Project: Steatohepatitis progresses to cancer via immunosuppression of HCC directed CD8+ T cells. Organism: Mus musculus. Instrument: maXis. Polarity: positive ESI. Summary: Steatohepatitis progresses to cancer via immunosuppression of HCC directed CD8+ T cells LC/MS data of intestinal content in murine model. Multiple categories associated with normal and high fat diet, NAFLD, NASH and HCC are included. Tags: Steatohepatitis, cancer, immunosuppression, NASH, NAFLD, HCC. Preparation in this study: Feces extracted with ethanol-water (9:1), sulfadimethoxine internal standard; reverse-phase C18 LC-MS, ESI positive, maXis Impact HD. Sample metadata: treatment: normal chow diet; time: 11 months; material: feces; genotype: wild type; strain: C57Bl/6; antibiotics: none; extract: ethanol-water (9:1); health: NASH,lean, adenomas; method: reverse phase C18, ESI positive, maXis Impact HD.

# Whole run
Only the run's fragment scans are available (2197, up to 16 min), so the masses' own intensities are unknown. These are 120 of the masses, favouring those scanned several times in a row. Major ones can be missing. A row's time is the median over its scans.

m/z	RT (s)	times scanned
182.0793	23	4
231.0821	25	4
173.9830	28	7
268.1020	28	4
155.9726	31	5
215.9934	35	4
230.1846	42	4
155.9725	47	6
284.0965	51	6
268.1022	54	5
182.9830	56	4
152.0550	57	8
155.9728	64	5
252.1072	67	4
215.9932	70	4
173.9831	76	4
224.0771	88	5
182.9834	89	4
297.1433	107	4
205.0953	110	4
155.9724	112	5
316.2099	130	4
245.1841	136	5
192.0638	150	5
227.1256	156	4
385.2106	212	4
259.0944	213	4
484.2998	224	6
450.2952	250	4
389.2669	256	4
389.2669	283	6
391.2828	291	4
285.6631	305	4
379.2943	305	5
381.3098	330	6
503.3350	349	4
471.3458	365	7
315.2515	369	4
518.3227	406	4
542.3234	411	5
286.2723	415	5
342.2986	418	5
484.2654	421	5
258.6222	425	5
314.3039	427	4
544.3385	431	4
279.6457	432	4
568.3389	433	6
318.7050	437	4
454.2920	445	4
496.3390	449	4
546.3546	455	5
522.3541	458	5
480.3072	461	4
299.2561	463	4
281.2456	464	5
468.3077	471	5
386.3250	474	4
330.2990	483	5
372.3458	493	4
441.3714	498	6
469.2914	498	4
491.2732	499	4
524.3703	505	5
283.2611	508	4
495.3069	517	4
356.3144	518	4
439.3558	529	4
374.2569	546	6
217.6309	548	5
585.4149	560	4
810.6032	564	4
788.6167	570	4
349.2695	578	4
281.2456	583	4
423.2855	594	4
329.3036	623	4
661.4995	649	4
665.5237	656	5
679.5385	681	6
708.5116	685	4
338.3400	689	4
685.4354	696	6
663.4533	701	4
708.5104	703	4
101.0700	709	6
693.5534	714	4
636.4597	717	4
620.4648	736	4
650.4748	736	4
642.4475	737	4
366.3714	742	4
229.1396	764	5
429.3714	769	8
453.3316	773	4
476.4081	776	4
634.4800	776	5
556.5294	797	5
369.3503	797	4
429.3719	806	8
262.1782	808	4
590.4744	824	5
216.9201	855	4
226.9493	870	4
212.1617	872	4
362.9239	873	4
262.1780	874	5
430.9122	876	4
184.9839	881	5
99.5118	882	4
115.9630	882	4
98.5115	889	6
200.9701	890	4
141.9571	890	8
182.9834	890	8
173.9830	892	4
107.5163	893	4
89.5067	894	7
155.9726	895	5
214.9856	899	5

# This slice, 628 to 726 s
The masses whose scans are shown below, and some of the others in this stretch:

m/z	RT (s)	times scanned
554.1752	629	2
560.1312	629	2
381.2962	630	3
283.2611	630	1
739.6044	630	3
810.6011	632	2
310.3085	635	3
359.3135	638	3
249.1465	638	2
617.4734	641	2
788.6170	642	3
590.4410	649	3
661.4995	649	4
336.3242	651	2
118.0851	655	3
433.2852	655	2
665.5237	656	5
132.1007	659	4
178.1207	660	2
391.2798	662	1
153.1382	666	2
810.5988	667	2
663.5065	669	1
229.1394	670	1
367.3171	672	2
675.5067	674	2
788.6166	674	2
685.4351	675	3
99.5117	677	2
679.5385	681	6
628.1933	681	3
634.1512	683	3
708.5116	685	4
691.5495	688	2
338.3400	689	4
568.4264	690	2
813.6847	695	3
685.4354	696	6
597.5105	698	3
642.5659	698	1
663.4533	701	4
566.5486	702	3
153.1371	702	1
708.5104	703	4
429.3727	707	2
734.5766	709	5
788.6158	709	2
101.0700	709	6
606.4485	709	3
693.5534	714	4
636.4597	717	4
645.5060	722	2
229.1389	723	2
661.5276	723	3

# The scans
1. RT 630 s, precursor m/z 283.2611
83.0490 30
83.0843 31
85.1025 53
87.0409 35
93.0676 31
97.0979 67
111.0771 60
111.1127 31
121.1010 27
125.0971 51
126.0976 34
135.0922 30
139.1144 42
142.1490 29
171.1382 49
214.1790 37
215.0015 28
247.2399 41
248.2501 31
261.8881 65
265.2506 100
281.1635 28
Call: Ion formula probably C18H35O2+. Some main peaks are unassigned, so the spectrum may be mixed.

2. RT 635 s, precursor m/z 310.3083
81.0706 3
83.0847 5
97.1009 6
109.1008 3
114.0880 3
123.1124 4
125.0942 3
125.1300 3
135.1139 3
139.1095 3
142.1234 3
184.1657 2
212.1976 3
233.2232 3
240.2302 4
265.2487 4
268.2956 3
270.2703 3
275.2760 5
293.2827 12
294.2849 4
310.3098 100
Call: A weak lead: FA 20:1 amide, C20H39NO, [M+H]+.

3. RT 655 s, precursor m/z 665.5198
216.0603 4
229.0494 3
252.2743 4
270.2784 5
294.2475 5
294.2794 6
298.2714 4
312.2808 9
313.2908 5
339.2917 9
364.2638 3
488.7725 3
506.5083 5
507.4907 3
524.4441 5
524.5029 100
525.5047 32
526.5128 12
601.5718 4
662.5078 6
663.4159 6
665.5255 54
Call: C35H74N2O7P+; most likely C35H73N2O7P as [M+H]+. No structure assigned. Confidence 0.92. Likely class: Organic phosphoric acids and derivatives. A better scan would help confirm this.
Peaks: 665.5255: precursor; 524.5029: C33H66NO3+; 524.4441: C28H63NO5P+; 313.2908: C23H37+; 298.2714: C18H36NO2+; 294.2794: C19H36NO+; 270.2784: C17H36NO+

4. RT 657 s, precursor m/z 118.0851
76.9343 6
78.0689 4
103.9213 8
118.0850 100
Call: Ion formula probably C5H12NO2+. A better scan would help confirm this.

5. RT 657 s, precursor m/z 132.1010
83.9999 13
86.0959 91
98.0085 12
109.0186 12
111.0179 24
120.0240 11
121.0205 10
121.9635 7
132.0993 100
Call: Mass differences fit CH2O2 to 86.0959. Low-mass fragments fit 86.0959 C5H12N+. Possible markers: 86.0959 (leucine or isoleucine immonium). Candidate ion formulas, none certain: C6H14NO2+, score 0.10.

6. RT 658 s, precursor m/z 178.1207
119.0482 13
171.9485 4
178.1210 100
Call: Composition C11H16NO+; not identified further. A better scan would help confirm this. Confidence 0.93.
Peaks: 178.1210: precursor; 119.0482: C8H7O+

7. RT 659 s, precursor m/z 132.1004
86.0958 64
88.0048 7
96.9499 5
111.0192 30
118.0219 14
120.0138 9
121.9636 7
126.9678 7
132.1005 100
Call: Composition C6H14NO2+; not identified further. A better scan would help confirm this.

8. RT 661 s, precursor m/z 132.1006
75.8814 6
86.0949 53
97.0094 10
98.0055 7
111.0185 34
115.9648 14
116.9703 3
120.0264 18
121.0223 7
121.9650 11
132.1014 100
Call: Tentatively Leucine, CC(C)CC(N)C(=O)O or a related isomer (C6H13NO2, [M+H]+).

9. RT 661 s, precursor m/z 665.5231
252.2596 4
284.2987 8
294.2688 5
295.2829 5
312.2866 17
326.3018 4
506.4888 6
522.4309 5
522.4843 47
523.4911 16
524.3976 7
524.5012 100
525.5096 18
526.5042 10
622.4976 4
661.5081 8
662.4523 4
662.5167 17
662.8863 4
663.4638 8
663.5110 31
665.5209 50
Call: A weak lead: PE-Cer 33:0;O3, C35H73N2O7P, [M+H]+. Confidence 0.62.
Peaks: 665.5209: precursor; 524.5012: C33H66NO3+; 326.3018: C20H40NO2+; 312.2866: C19H38NO2+

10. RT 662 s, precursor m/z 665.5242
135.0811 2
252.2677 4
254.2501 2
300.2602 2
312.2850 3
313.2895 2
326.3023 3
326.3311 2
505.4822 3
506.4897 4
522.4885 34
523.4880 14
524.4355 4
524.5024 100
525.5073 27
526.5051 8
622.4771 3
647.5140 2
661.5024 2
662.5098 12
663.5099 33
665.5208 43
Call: A weak lead: PE-Cer 33:0;O3, C35H73N2O7P, [M+H]+. Confidence 0.64.
Peaks: 665.5208: precursor; 524.5024: C33H66NO3+; 522.4885: C33H64NO3+

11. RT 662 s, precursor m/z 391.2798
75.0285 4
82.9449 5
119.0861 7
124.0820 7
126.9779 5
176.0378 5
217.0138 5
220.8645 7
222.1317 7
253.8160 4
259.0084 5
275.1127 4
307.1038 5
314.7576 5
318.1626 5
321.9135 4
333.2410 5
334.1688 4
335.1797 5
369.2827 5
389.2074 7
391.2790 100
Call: Ion formula probably C22H40NaO4+. Another ion of the same compound would help confirm this.

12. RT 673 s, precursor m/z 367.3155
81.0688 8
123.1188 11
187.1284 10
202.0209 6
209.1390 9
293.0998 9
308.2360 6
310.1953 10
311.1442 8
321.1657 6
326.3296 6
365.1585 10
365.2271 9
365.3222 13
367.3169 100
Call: Ion formula probably C21H44NaO3+. A better scan would help confirm this.

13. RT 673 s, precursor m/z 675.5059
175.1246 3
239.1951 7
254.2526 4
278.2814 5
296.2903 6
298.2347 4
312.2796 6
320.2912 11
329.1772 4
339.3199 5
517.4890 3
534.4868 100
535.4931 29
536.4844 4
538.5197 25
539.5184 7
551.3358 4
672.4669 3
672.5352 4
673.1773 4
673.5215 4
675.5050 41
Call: A weak lead: PE-Cer 34:2;O3, C36H71N2O7P, [M+H]+. Confidence 0.58.
Peaks: 675.5050: precursor; 538.5197: C34H68NO3+; 536.4844: C30H67NO4P+; 534.4868: C34H64NO3+; 320.2912: C21H38NO+; 278.2814: C19H36N+

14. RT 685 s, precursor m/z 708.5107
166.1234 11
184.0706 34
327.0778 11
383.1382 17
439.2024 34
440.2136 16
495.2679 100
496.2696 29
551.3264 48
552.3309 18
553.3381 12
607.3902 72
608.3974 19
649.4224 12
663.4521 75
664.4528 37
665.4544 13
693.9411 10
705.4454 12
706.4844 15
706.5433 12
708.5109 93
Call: Mass differences fit C2H7N to 663.4521.

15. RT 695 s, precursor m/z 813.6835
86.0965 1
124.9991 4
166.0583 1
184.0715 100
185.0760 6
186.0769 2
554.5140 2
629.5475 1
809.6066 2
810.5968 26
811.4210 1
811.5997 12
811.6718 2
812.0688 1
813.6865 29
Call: sphingomyelin; SM 42:2;O2; C47H93N2O6P; [M+H]+.
Peaks: 813.6865: precursor; 184.0715: C5H15NO4P+

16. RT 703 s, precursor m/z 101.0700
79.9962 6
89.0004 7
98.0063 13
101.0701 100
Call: Ion formula probably C4H9N2O+. A better scan would help confirm this.

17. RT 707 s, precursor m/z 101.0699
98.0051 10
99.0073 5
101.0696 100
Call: Composition C4H9N2O+; not identified further. A better scan would help confirm this.

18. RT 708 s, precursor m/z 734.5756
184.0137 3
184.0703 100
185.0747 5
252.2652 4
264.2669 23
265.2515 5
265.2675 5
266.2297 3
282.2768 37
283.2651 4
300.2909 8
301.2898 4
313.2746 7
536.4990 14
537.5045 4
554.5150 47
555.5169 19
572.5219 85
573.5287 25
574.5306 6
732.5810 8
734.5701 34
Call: Mass differences fit C6H10O5 to 572.5219, C6H12O6 to 554.5150.

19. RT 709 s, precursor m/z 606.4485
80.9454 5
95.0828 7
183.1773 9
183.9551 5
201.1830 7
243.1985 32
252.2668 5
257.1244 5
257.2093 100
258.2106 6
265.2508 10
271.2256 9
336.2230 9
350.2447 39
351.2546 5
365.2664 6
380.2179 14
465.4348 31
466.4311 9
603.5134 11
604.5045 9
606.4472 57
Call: Probably PE O-27:1, C32H64NO7P, as [M+H]+. Confidence 0.75.
Peaks: 606.4472: precursor; 465.4348: C30H57O3+; 380.2179: C17H35NO6P+; 350.2447: C17H37NO4P+; 271.2256: C16H31O3+; 265.2508: C18H33O+; 257.2093: C15H29O3+; 252.2668: C17H34N+; 201.1830: C12H25O2+

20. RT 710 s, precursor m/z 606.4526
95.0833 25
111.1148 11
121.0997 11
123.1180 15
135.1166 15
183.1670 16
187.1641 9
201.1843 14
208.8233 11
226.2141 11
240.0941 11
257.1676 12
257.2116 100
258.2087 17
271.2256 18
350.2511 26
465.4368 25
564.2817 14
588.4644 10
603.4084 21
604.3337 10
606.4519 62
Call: C32H65NO7P+; most likely C32H64NO7P as [M+H]+. No structure assigned. A better scan would help confirm this. Confidence 0.89.
Peaks: 606.4519: precursor; 271.2256: C16H31O3+; 258.2087: C14H28NO3+; 257.2116: C15H29O3+; 226.2141: C14H28NO+; 201.1843: C12H25O2+; 135.1166: C10H15+; 123.1180: C9H15+; 121.0997: C9H13+

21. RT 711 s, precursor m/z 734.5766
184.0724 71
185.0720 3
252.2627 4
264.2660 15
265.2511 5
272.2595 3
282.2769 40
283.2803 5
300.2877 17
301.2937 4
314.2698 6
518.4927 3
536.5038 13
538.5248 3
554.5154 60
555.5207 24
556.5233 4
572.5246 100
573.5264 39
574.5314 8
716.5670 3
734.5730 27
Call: Mass differences fit C6H10O5 to 572.5246, C6H12O6 to 554.5154. Candidate ion formulas, none certain: C47H76NO5+, score 0.39; C39H81N3O7P+, score 0.17.

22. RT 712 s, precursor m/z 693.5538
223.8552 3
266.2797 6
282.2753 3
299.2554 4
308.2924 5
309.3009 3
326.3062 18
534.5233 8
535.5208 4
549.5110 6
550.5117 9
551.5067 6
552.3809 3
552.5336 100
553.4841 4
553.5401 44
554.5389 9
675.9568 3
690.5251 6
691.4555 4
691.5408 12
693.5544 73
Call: A weak lead: PE-Cer 35:0;O3, C37H77N2O7P, [M+H]+. Confidence 0.91.
Peaks: 693.5544: precursor; 552.5336: C35H70NO3+; 534.5233: C35H68NO2+; 326.3062: C20H40NO2+; 308.2924: C20H38NO+

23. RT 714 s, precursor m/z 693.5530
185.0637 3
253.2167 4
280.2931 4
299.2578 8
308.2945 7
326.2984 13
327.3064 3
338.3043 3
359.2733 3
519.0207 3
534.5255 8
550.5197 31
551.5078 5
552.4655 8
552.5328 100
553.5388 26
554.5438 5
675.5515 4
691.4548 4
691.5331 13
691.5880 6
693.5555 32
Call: A weak lead: PE-Cer 35:0;O3, C37H77N2O7P, [M+H]+. Confidence 0.90.
Peaks: 693.5555: precursor; 552.5328: C35H70NO3+; 550.5197: C35H68NO3+; 534.5255: C35H68NO2+; 308.2945: C20H38NO+; 253.2167: C16H29O2+

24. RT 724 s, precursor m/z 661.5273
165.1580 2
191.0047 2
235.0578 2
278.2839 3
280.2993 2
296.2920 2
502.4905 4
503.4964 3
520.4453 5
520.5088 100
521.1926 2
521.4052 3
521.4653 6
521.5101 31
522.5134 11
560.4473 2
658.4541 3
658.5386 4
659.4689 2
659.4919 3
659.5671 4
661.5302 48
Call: Likely inorganic or metal-containing ion. Confidence 0.80.

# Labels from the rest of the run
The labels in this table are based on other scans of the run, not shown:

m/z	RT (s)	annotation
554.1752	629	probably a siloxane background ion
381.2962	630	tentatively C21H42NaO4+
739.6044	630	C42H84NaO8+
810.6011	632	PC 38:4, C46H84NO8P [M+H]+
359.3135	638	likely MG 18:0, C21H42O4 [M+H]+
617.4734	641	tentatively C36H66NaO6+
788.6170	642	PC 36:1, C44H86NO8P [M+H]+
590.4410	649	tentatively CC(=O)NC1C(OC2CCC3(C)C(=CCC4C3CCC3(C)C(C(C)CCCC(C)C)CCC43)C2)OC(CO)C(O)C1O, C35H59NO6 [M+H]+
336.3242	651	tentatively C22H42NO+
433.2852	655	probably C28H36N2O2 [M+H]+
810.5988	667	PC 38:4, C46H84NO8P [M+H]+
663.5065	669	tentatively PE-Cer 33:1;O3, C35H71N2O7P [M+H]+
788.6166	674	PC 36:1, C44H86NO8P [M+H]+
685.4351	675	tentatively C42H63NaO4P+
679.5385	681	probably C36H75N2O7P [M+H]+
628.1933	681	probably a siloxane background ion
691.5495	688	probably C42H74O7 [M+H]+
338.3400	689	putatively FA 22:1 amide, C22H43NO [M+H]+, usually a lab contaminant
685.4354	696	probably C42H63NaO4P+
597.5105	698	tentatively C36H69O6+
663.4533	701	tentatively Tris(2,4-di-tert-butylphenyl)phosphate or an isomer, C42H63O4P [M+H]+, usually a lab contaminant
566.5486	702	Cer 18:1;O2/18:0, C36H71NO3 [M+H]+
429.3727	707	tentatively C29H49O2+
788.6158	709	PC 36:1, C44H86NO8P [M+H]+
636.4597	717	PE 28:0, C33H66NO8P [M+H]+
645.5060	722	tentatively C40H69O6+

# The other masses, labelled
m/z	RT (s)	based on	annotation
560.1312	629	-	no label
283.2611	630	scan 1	tentatively C18H35O2+ (the spectrum may be mixed)
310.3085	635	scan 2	tentatively FA 20:1 amide, C20H39NO [M+H]+
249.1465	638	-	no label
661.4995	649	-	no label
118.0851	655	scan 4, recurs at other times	tentatively C5H12NO2+ (perhaps background, or a peak's tail)
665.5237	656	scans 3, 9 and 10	tentatively PE-Cer 33:0;O3, C35H73N2O7P [M+H]+
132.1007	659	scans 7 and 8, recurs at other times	tentatively Leucine or an isomer, C6H13NO2 [M+H]+ (perhaps background, or a peak's tail)
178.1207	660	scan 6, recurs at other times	probably C11H16NO+ (perhaps background, or a peak's tail)
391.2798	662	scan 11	tentatively C22H40NaO4+
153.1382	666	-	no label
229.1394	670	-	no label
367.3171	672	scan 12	tentatively C21H44NaO3+
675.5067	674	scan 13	tentatively PE-Cer 34:2;O3, C36H71N2O7P [M+H]+
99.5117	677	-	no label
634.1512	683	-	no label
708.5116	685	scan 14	no label
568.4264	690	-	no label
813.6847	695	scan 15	SM 42:2;O2, C47H93N2O6P [M+H]+
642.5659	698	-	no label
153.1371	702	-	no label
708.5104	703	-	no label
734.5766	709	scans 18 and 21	no label
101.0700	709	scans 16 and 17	tentatively C4H9N2O+
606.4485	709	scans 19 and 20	likely PE O-27:1, C32H64NO7P [M+H]+
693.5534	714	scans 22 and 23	tentatively PE-Cer 35:0;O3, C37H77N2O7P [M+H]+
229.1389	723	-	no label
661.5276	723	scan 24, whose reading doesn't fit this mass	no label